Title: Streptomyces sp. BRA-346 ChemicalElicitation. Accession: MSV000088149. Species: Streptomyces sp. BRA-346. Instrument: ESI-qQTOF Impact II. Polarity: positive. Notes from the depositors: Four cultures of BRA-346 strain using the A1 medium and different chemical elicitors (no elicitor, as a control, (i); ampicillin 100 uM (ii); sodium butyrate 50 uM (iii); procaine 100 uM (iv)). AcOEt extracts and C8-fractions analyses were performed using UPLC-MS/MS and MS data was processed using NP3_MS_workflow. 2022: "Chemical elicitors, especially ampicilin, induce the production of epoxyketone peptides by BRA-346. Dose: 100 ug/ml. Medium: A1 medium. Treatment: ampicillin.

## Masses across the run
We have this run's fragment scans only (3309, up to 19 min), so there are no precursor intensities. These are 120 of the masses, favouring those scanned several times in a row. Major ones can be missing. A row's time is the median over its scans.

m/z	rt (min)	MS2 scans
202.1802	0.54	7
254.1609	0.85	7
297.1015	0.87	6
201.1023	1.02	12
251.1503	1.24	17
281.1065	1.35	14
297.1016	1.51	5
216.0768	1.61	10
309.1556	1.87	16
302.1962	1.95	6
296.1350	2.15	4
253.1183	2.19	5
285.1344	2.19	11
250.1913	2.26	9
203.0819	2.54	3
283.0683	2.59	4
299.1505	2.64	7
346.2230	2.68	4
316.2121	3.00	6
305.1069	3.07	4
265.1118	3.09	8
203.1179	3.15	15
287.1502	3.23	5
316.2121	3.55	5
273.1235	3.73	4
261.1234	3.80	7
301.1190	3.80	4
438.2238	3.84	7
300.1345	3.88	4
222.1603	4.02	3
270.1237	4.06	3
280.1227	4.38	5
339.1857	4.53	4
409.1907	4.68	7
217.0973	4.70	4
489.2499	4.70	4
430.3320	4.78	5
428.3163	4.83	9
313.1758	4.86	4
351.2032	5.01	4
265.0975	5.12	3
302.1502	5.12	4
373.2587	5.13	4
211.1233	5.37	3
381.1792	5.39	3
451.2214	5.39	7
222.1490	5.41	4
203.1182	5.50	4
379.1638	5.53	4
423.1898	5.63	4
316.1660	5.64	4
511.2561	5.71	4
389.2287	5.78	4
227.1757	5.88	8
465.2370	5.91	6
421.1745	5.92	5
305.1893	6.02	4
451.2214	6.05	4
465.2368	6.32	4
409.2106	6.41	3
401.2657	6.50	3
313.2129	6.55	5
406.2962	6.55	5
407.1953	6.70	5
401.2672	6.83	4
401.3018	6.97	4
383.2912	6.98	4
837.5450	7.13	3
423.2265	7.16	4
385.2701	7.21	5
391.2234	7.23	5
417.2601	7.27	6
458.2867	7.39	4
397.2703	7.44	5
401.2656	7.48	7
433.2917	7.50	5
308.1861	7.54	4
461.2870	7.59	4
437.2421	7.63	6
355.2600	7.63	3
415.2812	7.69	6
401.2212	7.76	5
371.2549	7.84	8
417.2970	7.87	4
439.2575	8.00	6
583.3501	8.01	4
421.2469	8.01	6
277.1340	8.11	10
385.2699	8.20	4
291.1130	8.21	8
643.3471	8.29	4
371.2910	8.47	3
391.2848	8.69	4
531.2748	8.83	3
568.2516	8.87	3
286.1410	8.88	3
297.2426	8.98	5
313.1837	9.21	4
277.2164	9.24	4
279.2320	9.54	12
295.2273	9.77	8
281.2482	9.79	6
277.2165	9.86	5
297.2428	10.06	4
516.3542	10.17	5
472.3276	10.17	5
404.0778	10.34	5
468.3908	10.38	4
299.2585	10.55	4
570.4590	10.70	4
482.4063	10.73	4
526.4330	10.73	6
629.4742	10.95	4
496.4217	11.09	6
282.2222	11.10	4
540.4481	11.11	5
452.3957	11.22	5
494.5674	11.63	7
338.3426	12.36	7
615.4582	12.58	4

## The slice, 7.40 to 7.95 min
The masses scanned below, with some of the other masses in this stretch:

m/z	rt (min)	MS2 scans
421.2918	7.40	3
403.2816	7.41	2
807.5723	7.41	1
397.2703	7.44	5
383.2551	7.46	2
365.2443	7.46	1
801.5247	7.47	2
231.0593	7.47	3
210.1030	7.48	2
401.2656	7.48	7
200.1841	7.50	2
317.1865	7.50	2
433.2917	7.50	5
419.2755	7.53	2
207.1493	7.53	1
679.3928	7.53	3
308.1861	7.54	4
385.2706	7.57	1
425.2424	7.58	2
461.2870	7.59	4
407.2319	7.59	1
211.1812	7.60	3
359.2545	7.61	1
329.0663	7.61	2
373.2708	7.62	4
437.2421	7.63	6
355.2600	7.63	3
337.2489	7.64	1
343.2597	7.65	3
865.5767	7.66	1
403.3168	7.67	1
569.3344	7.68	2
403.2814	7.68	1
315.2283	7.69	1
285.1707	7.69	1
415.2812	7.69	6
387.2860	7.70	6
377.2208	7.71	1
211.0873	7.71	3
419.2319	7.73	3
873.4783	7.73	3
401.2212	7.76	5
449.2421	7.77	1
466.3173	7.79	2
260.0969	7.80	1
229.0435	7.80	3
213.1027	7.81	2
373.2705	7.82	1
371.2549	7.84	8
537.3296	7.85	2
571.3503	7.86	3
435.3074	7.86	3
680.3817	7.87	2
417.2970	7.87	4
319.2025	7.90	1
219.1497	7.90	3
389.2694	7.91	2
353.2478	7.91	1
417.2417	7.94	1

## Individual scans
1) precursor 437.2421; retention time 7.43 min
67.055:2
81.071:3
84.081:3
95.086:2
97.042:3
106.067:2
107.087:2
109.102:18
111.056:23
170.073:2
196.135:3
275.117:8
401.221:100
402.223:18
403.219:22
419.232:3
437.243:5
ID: Neutral losses: 2 H2O to 401.221. Small ions: 111.056 C5H7N2O+, 109.102 C8H13+.

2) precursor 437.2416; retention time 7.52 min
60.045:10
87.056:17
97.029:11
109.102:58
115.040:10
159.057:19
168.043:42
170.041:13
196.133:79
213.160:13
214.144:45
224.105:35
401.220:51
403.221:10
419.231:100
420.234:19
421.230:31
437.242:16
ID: Neutral losses: H2O to 419.231, 2 H2O to 401.220. Small ions: 115.040 C5H7O3+, 109.102 C8H13+, 87.056 C3H7N2O+, 60.045 C2H6NO+.

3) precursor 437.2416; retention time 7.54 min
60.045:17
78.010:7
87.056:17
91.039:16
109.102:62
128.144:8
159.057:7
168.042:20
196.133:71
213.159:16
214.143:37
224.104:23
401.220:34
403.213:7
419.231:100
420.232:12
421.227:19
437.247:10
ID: Formula candidates: C24H34N2NaO4+ 0.28. Neutral losses: 2 H2O to 401.220. Small ions: 128.144 C8H18N+, 109.102 C8H13+, 91.039 C3H7O3+, 87.056 C3H7N2O+, 60.045 C2H6NO+.

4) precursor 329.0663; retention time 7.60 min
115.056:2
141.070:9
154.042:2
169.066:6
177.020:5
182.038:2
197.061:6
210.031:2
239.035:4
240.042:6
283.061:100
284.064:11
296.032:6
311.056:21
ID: Ion C17H13O7+, likely [M+H]+ of C17H12O7; structure open.
Assigned peaks: 141.070: C11H9+; 169.066: C12H9O+; 177.020: C9H5O4+; 197.061: C13H9O2+; 283.061: C16H11O5+ (loss of CH2O2); 311.056: C17H11O6+ (loss of H2O)

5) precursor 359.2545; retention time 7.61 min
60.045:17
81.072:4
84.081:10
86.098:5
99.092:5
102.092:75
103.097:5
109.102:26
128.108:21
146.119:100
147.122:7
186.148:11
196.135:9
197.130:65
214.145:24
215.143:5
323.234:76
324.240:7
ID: Ion C18H35N2O5+, likely [M+H]+ of C18H34N2O5; structure open. Likely class: Carboxylic acids and derivatives.
Assigned peaks: 60.045: C2H6NO+; 84.081: C5H10N+; 86.098: C5H12N+; 99.092: C5H11N2+; 102.092: C5H12NO+; 109.102: C8H13+; 128.108: C7H14NO+; 146.119: C7H16NO2+; 197.130: C10H17N2O2+; 214.145: C11H20NO3+; 215.143: C15H19O+; 323.234: C18H31N2O3+ (loss of 2 H2O)

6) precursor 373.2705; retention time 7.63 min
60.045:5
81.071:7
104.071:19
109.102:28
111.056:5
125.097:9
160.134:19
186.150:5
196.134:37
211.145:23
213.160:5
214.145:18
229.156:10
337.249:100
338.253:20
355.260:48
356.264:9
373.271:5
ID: Ion C19H37N2O5+, likely [M+H]+ of C19H36N2O5; structure open. Likely class: Carboxylic acids and derivatives.
Assigned peaks: 60.045: C2H6NO+; 81.071: C6H9+; 104.071: C4H10NO2+; 109.102: C8H13+; 111.056: C5H7N2O+; 125.097: C8H13O+; 160.134: C8H18NO2+; 186.150: C10H20NO2+; 196.134: C11H18NO2+; 211.145: C11H19N2O2+; 213.160: C11H21N2O2+; 214.145: C11H20NO3+; 229.156: C11H21N2O3+; 337.249: C19H33N2O3+ (loss of 2 H2O); 355.260: C19H35N2O4+ (loss of H2O); 373.271: C19H37N2O5+ precursor

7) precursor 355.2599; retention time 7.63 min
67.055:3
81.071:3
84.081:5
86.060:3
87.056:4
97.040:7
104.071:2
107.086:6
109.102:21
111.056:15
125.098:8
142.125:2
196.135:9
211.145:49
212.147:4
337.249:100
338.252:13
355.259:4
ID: Elutes with scan 6, and together they fit one molecule, C19H36N2O5, as [M+H]+ there and [M+H-H2O]+ here. The ion is then C19H35N2O4+.
Assigned peaks: 84.081: C5H10N+; 87.056: C3H7N2O+; 97.040: C4H5N2O+; 107.086: C8H11+; 109.102: C8H13+; 111.056: C5H7N2O+; 125.098: C8H13O+; 196.135: C11H18NO2+; 211.145: C11H19N2O2+; 337.249: C19H33N2O3+ (loss of H2O); 355.259: C19H35N2O4+ precursor

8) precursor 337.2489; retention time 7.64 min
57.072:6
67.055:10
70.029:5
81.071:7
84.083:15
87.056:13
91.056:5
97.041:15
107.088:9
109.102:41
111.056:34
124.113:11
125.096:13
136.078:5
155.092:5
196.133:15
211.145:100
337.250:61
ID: Appears at about the same time as scan 6, and together they fit one molecule, C19H36N2O5, as [M+H]+ there and [M+H-2H2O]+ here. The ion is then C19H33N2O3+.
Assigned peaks: 67.055: C5H7+; 70.029: C3H4NO+; 81.071: C6H9+; 87.056: C3H7N2O+; 109.102: C8H13+; 111.056: C5H7N2O+; 124.113: C8H14N+; 211.145: C11H19N2O2+; 337.250: C19H33N2O3+ precursor

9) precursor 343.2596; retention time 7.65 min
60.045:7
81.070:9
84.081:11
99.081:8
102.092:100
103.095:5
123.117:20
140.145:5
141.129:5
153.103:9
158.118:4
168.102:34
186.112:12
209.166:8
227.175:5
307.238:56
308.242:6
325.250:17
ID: Ion C18H35N2O4+, likely [M+H]+ of C18H34N2O4; structure open. Likely class: Carboxylic acids and derivatives.
Assigned peaks: 60.045: C2H6NO+; 81.070: C6H9+; 84.081: C5H10N+; 99.081: C6H11O+; 102.092: C5H12NO+; 123.117: C9H15+; 140.145: C9H18N+; 141.129: C9H17O+; 153.103: C8H13N2O+; 168.102: C9H14NO2+; 209.166: C12H21N2O+; 307.238: C18H31N2O2+ (loss of 2 H2O); 325.250: C18H33N2O3+ (loss of H2O)

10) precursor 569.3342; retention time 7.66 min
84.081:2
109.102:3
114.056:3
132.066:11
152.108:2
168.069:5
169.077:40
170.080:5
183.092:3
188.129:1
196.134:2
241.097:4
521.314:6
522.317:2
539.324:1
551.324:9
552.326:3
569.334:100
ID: Formula candidates: C31H45N4O6+ 0.36. Neutral losses: H2O to 551.324. Small ions: 132.066 C5H10NO3+, 114.056 C5H8NO2+, 109.102 C8H13+, 84.081 C5H10N+.

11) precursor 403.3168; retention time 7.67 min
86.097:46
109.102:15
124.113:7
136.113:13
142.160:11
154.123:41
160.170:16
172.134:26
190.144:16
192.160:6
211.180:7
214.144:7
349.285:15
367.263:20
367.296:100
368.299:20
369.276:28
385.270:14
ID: Formula candidates: C21H43N2O5+ 0.39. Neutral losses: 2 H2O to 367.296, 3 H2O to 349.285. Small ions: 160.170 C9H22NO+, 142.160 C9H20N+, 136.113 C9H14N+, 124.113 C8H14N+, 109.102 C8H13+, 86.097 C5H12N+.

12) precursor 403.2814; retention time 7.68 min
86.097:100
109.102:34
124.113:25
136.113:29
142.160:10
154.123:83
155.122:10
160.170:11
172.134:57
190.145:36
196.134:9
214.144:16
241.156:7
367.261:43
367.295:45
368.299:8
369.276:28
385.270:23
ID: Ion C20H39N2O6+, likely [M+H]+ of C20H38N2O6; structure open.
Candidates for C20H38N2O6 [M+H]+, with the chance of each: CC(C)CCCCC(=O)NC(CO)C(=O)NC(CC(C)C)C(O)C1(CO)CO1 (in silico): 0.09; CC(C)CCCCC(=O)NC(CO)C(=O)NC(CC(C)C)C(=O)C(CO)CO: 0.08; something else: 0.83
Assigned peaks: 86.097: C5H12N+; 109.102: C8H13+; 124.113: C8H14N+; 136.113: C9H14N+; 142.160: C9H20N+; 154.123: C9H16NO+; 160.170: C9H22NO+; 172.134: C9H18NO2+; 190.145: C9H20NO3+; 196.134: C11H18NO2+; 214.144: C11H20NO3+; 241.156: C12H21N2O3+; 367.261: C20H35N2O4+ (loss of 2 H2O); 385.270: C20H37N2O5+ (loss of H2O)

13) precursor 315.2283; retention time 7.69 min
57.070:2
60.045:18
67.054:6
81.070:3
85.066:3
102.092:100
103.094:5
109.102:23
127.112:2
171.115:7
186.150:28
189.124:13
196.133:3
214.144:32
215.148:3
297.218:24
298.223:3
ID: Ion C16H31N2O4+, likely [M+H]+ of C16H30N2O4; structure open.
Assigned peaks: 60.045: C2H6NO+; 67.054: C5H7+; 102.092: C5H12NO+; 109.102: C8H13+; 186.150: C10H20NO2+; 189.124: C8H17N2O3+; 214.144: C11H20NO3+; 297.218: C16H29N2O3+ (loss of H2O)

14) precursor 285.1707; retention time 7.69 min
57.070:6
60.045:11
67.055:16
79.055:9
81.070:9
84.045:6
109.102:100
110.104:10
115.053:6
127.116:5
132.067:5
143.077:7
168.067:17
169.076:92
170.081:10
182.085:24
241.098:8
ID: Formula candidates: C16H21N4O+ 0.73. If right, neutral C16H20N4O, [M+H]+. Assuming C16H21N4O+: fragment formulas: 169.076 C11H9N2+, 109.102 C8H13+, 84.045 C4H6NO+, 81.070 C6H9+, 79.055 C6H7+, 67.055 C5H7+, 60.045 C2H6NO+, 57.070 C4H9+.

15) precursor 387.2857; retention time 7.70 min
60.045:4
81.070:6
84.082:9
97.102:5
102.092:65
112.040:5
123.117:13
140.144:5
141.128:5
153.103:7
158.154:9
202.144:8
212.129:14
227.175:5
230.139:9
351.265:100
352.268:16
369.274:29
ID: Ion C20H39N2O5+, likely [M+H]+ of C20H38N2O5; structure open. Likely class: Carboxylic acids and derivatives.
Assigned peaks: 60.045: C2H6NO+; 81.070: C6H9+; 84.082: C5H10N+; 97.102: C7H13+; 102.092: C5H12NO+; 112.040: C5H6NO2+; 123.117: C9H15+; 140.144: C9H18N+; 141.128: C9H17O+; 153.103: C8H13N2O+; 158.154: C9H20NO+; 202.144: C10H20NO3+; 212.129: C11H18NO3+; 227.175: C12H23N2O2+; 230.139: C11H20NO4+; 351.265: C20H35N2O3+ (loss of 2 H2O); 369.274: C20H37N2O4+ (loss of H2O)

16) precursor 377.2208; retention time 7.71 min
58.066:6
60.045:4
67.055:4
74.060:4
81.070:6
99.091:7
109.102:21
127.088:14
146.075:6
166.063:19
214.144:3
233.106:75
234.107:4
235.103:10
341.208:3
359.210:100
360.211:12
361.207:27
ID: Formula candidates: C17H34N2O5P+ 0.71; C22H30N2NaO2+ 0.11. If right, neutral C17H33N2O5P, [M+H]+. Assuming C17H34N2O5P+: assigned product ions: 359.210 C17H32N2O4P+, 233.106 C9H18N2O3P+, 166.063 C5H13NO3P+, 127.088 C6H11N2O+, 109.102 C8H13+, 81.070 C6H9+, 67.055 C5H7+, 58.066 C3H8N+. Neutral losses: H2O to 359.210.

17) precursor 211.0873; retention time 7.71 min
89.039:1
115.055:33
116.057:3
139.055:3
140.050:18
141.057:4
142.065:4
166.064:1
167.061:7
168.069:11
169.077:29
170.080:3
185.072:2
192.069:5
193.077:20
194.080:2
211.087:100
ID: [M+H]+ of C13H10N2O; a weak lead is 1-acetyl beta carboline, CC(=O)c1nccc2c1[nH]c1ccccc12 or something close to it.
Candidates for C13H10N2O [M+H]+, with the chance of each: 1-acetyl beta carboline, CC(=O)c1nccc2c1[nH]c1ccccc12: 0.48; 1-(1H-perimidin-2-yl)ethanone, CC(=O)C1=Nc2cccc3cccc(c23)N1: 0.06; 1-(9H-pyrido[3,4-b]indol-4-yl)ethanone, CC(=O)c1cncc2[nH]c3ccccc3c12: 0.03; something else: 0.43
Assigned peaks: 115.055: C9H7+ (loss of C4H4N2O); 139.055: C11H7+ (loss of C2H4N2O); 140.050: C10H6N+ (loss of C3H5NO); 142.065: C10H8N+ (loss of C3H3NO); 167.061: C11H7N2+ (loss of C2H4O); 168.069: C11H8N2+•; 169.077: C11H9N2+ (loss of C2H2O); 185.072: C11H9N2O+ (loss of C2H2); 192.069: C13H8N2+•; 193.077: C13H9N2+ (loss of H2O); 211.087: C13H11N2O+ precursor

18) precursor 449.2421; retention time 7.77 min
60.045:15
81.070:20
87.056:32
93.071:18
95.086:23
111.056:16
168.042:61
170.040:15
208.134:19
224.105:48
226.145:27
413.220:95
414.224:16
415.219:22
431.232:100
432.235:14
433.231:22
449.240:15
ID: Formula candidates: C25H34N2NaO4+ 0.11. Neutral losses: H2O to 431.232. Small ions: 111.056 C5H7N2O+, 95.086 C7H11+, 93.071 C7H9+, 87.056 C3H7N2O+, 81.070 C6H9+, 60.045 C2H6NO+.

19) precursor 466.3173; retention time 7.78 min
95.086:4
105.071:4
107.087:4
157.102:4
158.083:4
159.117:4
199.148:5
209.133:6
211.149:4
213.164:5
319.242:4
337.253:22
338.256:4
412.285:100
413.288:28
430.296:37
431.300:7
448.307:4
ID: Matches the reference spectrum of glycocholic acid. Formula C26H43NO6, ion [M+H]+, structure CC(CCC(=O)NCC(=O)O)C1CCC2C3C(O)CC4CC(O)CCC4(C)C3CC(O)C12C.
Assigned peaks: 95.086: C7H11+; 105.071: C8H9+; 107.087: C8H11+; 157.102: C12H13+; 159.117: C12H15+; 199.148: C15H19+; 209.133: C16H17+; 211.149: C16H19+; 213.164: C16H21+; 319.242: C24H31+; 337.253: C24H33O+; 412.285: C26H38NO3+ (loss of 3 H2O); 430.296: C26H40NO4+ (loss of 2 H2O); 448.307: C26H42NO5+ (loss of H2O)

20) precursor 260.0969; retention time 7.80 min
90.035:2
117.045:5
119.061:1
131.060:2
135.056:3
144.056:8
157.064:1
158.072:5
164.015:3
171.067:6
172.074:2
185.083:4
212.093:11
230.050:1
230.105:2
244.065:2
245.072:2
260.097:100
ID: Ion C12H14N5S+, likely [M+H]+ of C12H13N5S; structure open.
Assigned peaks: 90.035: C6H4N+; 117.045: C7H5N2+; 119.061: C7H7N2+; 131.060: C8H7N2+; 144.056: C8H6N3+; 157.064: C9H7N3+•; 158.072: C9H8N3+; 164.015: C6H4N4S+•; 171.067: C9H7N4+ (loss of C3H7NS); 185.083: C10H9N4+ (loss of C2H5NS); 212.093: C11H10N5+ (loss of CH4S); 230.050: C10H8N5S+ (loss of C2H6); 244.065: C11H10N5S+ (loss of CH4); 260.097: C12H14N5S+ precursor

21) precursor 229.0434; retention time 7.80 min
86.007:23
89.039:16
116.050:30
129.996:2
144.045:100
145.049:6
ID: Ion C12H9N2OS+, likely [M+H]+ of C12H8N2OS; structure open.
Assigned peaks: 86.007: C3H4NS+; 89.039: C7H5+; 116.050: C8H6N+; 144.045: C9H6NO+ (loss of C3H3NS)

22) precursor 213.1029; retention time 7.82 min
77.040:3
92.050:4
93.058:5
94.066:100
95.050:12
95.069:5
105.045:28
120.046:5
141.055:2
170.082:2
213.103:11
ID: Likely 1,3-Diphenylurea, O=C(Nc1ccccc1)Nc1ccccc1 (C13H12N2O, [M+H]+). Likely class: Benzene and substituted derivatives.
Candidates for C13H12N2O [M+H]+, with the chance of each: 1,3-Diphenylurea, O=C(Nc1ccccc1)Nc1ccccc1: 0.89; N,2-diphenyloxaziridin-3-amine, c1ccc(NC2ON2c2ccccc2)cc1: 0.03; something else: 0.08
Assigned peaks: 94.066: C6H8N+ from *Nc1ccccc1; 95.050: C6H7O+; 105.045: C6H5N2+; 120.046: C7H6NO+ from *C(=O)Nc1ccccc1; 213.103: C13H13N2O+ precursor

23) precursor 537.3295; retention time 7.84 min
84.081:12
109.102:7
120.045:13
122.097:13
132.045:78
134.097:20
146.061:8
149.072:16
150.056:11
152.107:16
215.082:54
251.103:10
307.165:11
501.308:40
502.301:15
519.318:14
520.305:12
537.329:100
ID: Ion C27H45N4O7+, likely [M+H]+ of C27H44N4O7; structure open.
Assigned peaks: 84.081: C5H10N+; 109.102: C8H13+; 120.045: C7H6NO+; 122.097: C8H12N+; 132.045: C8H6NO+; 134.097: C9H12N+; 146.061: C9H8NO+; 149.072: C8H9N2O+; 150.056: C8H8NO2+; 152.107: C9H14NO+; 215.082: C12H11N2O2+; 251.103: C12H15N2O4+; 307.165: C16H23N2O4+; 501.308: C27H41N4O5+ (loss of 2 H2O); 519.318: C27H43N4O6+ (loss of H2O); 520.305: C27H42N3O7+ (loss of NH3); 537.329: C27H45N4O7+ precursor

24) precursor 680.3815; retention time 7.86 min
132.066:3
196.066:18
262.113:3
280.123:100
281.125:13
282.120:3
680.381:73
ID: Formula candidates: C32H59NO12P+ 0.17; C34H59NNaO9S+ 0.10.

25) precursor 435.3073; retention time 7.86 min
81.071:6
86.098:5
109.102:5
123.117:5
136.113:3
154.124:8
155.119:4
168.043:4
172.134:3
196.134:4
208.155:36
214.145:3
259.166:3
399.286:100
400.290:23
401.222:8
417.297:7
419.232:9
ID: Ion C21H43N2O7+, likely [M+H]+ of C21H42N2O7; structure open.
Assigned peaks: 81.071: C6H9+; 86.098: C5H12N+; 109.102: C8H13+; 123.117: C9H15+; 154.124: C9H16NO+; 208.155: C9H22NO4+; 399.286: C21H39N2O5+ (loss of 2 H2O); 417.297: C21H41N2O6+ (loss of H2O)

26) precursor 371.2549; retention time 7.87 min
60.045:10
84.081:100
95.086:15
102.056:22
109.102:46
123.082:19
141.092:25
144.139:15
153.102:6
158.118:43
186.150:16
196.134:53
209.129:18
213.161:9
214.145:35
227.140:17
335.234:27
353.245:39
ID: The ion is C19H35N2O5+.
Assigned peaks: 60.045: C2H6NO+; 84.081: C5H10N+; 95.086: C7H11+; 102.056: C4H8NO2+; 109.102: C8H13+; 123.082: C8H11O+; 141.092: C8H13O2+; 144.139: C8H18NO+; 153.102: C8H13N2O+; 158.118: C8H16NO2+; 186.150: C10H20NO2+; 196.134: C11H18NO2+; 209.129: C11H17N2O2+; 213.161: C11H21N2O2+; 214.145: C11H20NO3+; 227.140: C11H19N2O3+; 335.234: C19H31N2O3+ (loss of 2 H2O); 353.245: C19H33N2O4+ (loss of H2O)

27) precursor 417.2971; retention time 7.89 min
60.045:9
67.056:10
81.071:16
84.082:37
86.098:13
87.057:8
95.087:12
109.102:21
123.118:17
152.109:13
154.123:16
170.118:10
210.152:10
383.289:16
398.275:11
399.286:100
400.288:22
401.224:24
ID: Appears at about the same time as scan 25, and the two masses fit one molecule, C21H42N2O7, as [M+H]+ there and [M+H-H2O]+ here. The ion is then C21H41N2O6+.
Assigned peaks: 60.045: C2H6NO+; 81.071: C6H9+; 84.082: C5H10N+; 86.098: C5H12N+; 95.087: C7H11+; 109.102: C8H13+; 123.118: C9H15+; 154.123: C9H16NO+; 170.118: C9H16NO2+; 399.286: C21H39N2O5+ (loss of H2O)

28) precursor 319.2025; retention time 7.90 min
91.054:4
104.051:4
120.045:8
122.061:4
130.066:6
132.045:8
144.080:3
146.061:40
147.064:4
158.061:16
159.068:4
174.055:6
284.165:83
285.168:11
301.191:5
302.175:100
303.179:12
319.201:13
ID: Ion C18H27N2O3+, likely [M+H]+ of C18H26N2O3; structure open.
Candidates for C18H26N2O3 [M+H]+, with the chance of each: NC(=O)c1ccccc1N=CCCCCCCCCCC(=O)O (in silico): 0.10; something else: 0.90
Assigned peaks: 120.045: C7H6NO+; 122.061: C7H8NO+; 130.066: C9H8N+; 132.045: C8H6NO+; 146.061: C9H8NO+; 158.061: C10H8NO+; 174.055: C10H8NO2+; 284.165: C18H22NO2+ (loss of H2O + NH3); 301.191: C18H25N2O2+ (loss of H2O); 302.175: C18H24NO3+ (loss of NH3); 319.201: C18H27N2O3+ precursor

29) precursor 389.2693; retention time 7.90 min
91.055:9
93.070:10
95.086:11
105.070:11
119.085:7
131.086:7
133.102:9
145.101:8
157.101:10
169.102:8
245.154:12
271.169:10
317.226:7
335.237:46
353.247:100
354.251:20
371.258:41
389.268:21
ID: The ion is C24H37O4+.
Assigned peaks: 91.055: C7H7+; 93.070: C7H9+; 95.086: C7H11+; 105.070: C8H9+; 119.085: C9H11+; 131.086: C10H11+; 133.102: C10H13+; 157.101: C12H13+; 169.102: C13H13+; 245.154: C16H21O2+; 271.169: C18H23O2+; 335.237: C24H31O+ (loss of 3 H2O); 353.247: C24H33O2+ (loss of 2 H2O); 371.258: C24H35O3+ (loss of H2O); 389.268: C24H37O4+ precursor

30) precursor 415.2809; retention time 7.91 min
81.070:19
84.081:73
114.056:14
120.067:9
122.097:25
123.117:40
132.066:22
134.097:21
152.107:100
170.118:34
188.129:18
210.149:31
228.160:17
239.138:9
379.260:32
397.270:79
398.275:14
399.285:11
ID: Ion C21H39N2O6+, likely [M+H]+ of C21H38N2O6; structure open.
Candidates for C21H38N2O6 [M+H]+, with the chance of each: C=C(C)CC(NC(=O)C(CO)NC(=O)CCCCCC(C)C)C(O)C1(CO)CO1 (in silico): 0.18; something else: 0.82
Assigned peaks: 81.070: C6H9+; 84.081: C5H10N+; 114.056: C5H8NO2+; 120.067: C4H10NO3+; 122.097: C8H12N+; 123.117: C9H15+; 132.066: C5H10NO3+; 134.097: C9H12N+; 152.107: C9H14NO+; 170.118: C9H16NO2+; 188.129: C9H18NO3+; 210.149: C12H20NO2+; 228.160: C12H22NO3+; 379.260: C21H35N2O4+ (loss of 2 H2O); 397.270: C21H37N2O5+ (loss of H2O)

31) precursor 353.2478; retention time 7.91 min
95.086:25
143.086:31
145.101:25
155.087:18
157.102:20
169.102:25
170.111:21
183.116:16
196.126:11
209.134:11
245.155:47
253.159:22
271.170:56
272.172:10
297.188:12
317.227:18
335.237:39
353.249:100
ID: The ion is C24H33O2+. Likely class: Steroids and steroid derivatives. May be an in-source fragment.
Assigned peaks: 95.086: C7H11+; 143.086: C11H11+; 157.102: C12H13+; 169.102: C13H13+; 170.111: C13H14+•; 196.126: C15H16+•; 209.134: C16H17+; 245.155: C16H21O2+; 253.159: C18H21O+; 271.170: C18H23O2+ (loss of C6H10); 317.227: C24H29+ (loss of 2 H2O); 335.237: C24H31O+ (loss of H2O); 353.249: C24H33O2+ precursor

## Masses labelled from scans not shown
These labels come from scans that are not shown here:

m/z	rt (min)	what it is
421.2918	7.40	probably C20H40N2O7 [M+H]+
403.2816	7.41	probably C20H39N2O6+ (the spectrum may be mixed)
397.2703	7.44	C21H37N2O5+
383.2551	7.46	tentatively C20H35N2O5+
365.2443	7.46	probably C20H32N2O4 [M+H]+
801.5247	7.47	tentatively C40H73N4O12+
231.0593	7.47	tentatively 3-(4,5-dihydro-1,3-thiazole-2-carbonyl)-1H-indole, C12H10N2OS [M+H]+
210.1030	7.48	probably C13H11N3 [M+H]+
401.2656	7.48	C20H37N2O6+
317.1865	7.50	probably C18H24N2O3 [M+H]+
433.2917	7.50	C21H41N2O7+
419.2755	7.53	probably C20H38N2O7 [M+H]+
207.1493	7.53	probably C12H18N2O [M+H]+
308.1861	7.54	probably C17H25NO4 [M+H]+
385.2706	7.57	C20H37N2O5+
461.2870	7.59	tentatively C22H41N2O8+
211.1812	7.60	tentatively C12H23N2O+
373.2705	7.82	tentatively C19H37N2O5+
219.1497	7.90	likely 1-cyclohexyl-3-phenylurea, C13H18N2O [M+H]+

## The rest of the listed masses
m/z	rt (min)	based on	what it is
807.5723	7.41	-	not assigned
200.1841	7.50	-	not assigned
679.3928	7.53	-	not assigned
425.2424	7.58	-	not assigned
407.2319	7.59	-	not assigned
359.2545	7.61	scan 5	probably C18H34N2O5 [M+H]+
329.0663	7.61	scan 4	probably C17H12O7 [M+H]+
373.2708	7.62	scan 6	probably C19H36N2O5 [M+H]+
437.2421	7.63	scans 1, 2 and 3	not assigned
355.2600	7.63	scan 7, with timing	probably [M+H-H2O]+ of the molecule that gives 373.2708 (C19H36N2O5)
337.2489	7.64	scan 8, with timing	probably [M+H-2H2O]+ of the molecule that gives 373.2708 (C19H36N2O5)
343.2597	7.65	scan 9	probably C18H34N2O4 [M+H]+
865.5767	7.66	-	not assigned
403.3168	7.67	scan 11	not assigned
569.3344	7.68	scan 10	not assigned
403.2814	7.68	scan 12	probably C20H38N2O6 [M+H]+
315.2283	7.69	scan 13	probably C16H30N2O4 [M+H]+
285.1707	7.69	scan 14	not assigned
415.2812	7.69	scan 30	probably C21H38N2O6 [M+H]+
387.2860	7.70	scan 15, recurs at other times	probably C20H38N2O5 [M+H]+ (perhaps background, or a peak's tail)
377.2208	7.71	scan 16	not assigned
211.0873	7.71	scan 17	tentatively 1-acetyl beta carboline or an isomer, C13H10N2O [M+H]+
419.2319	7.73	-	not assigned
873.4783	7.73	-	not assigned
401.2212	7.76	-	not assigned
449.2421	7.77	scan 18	not assigned
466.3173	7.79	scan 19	putatively glycocholic acid, C26H43NO6 [M+H]+
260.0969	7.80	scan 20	probably C12H13N5S [M+H]+
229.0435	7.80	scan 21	probably C12H8N2OS [M+H]+
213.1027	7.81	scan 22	likely 1,3-Diphenylurea, C13H12N2O [M+H]+, usually a lab contaminant
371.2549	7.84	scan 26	C19H35N2O5+
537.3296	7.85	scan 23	probably C27H44N4O7 [M+H]+
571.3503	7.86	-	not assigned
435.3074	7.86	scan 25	probably C21H42N2O7 [M+H]+
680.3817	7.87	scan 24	not assigned
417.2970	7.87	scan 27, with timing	probably [M+H-H2O]+ of the molecule that gives 435.3074 (C21H42N2O7)
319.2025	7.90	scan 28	probably C18H26N2O3 [M+H]+
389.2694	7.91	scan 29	C24H37O4+
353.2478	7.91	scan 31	C24H33O2+
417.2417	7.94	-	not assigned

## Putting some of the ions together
- At 7.62 min, 3 masses probably come from one molecule, C19H36N2O5: 373.2708 [M+H]+, 355.2600 [M+H-H2O]+ and 337.2489 [M+H-2H2O]+.
- At 7.86 min, 2 masses probably come from one molecule, C21H42N2O7: 435.3074 [M+H]+ and 417.2970 [M+H-H2O]+.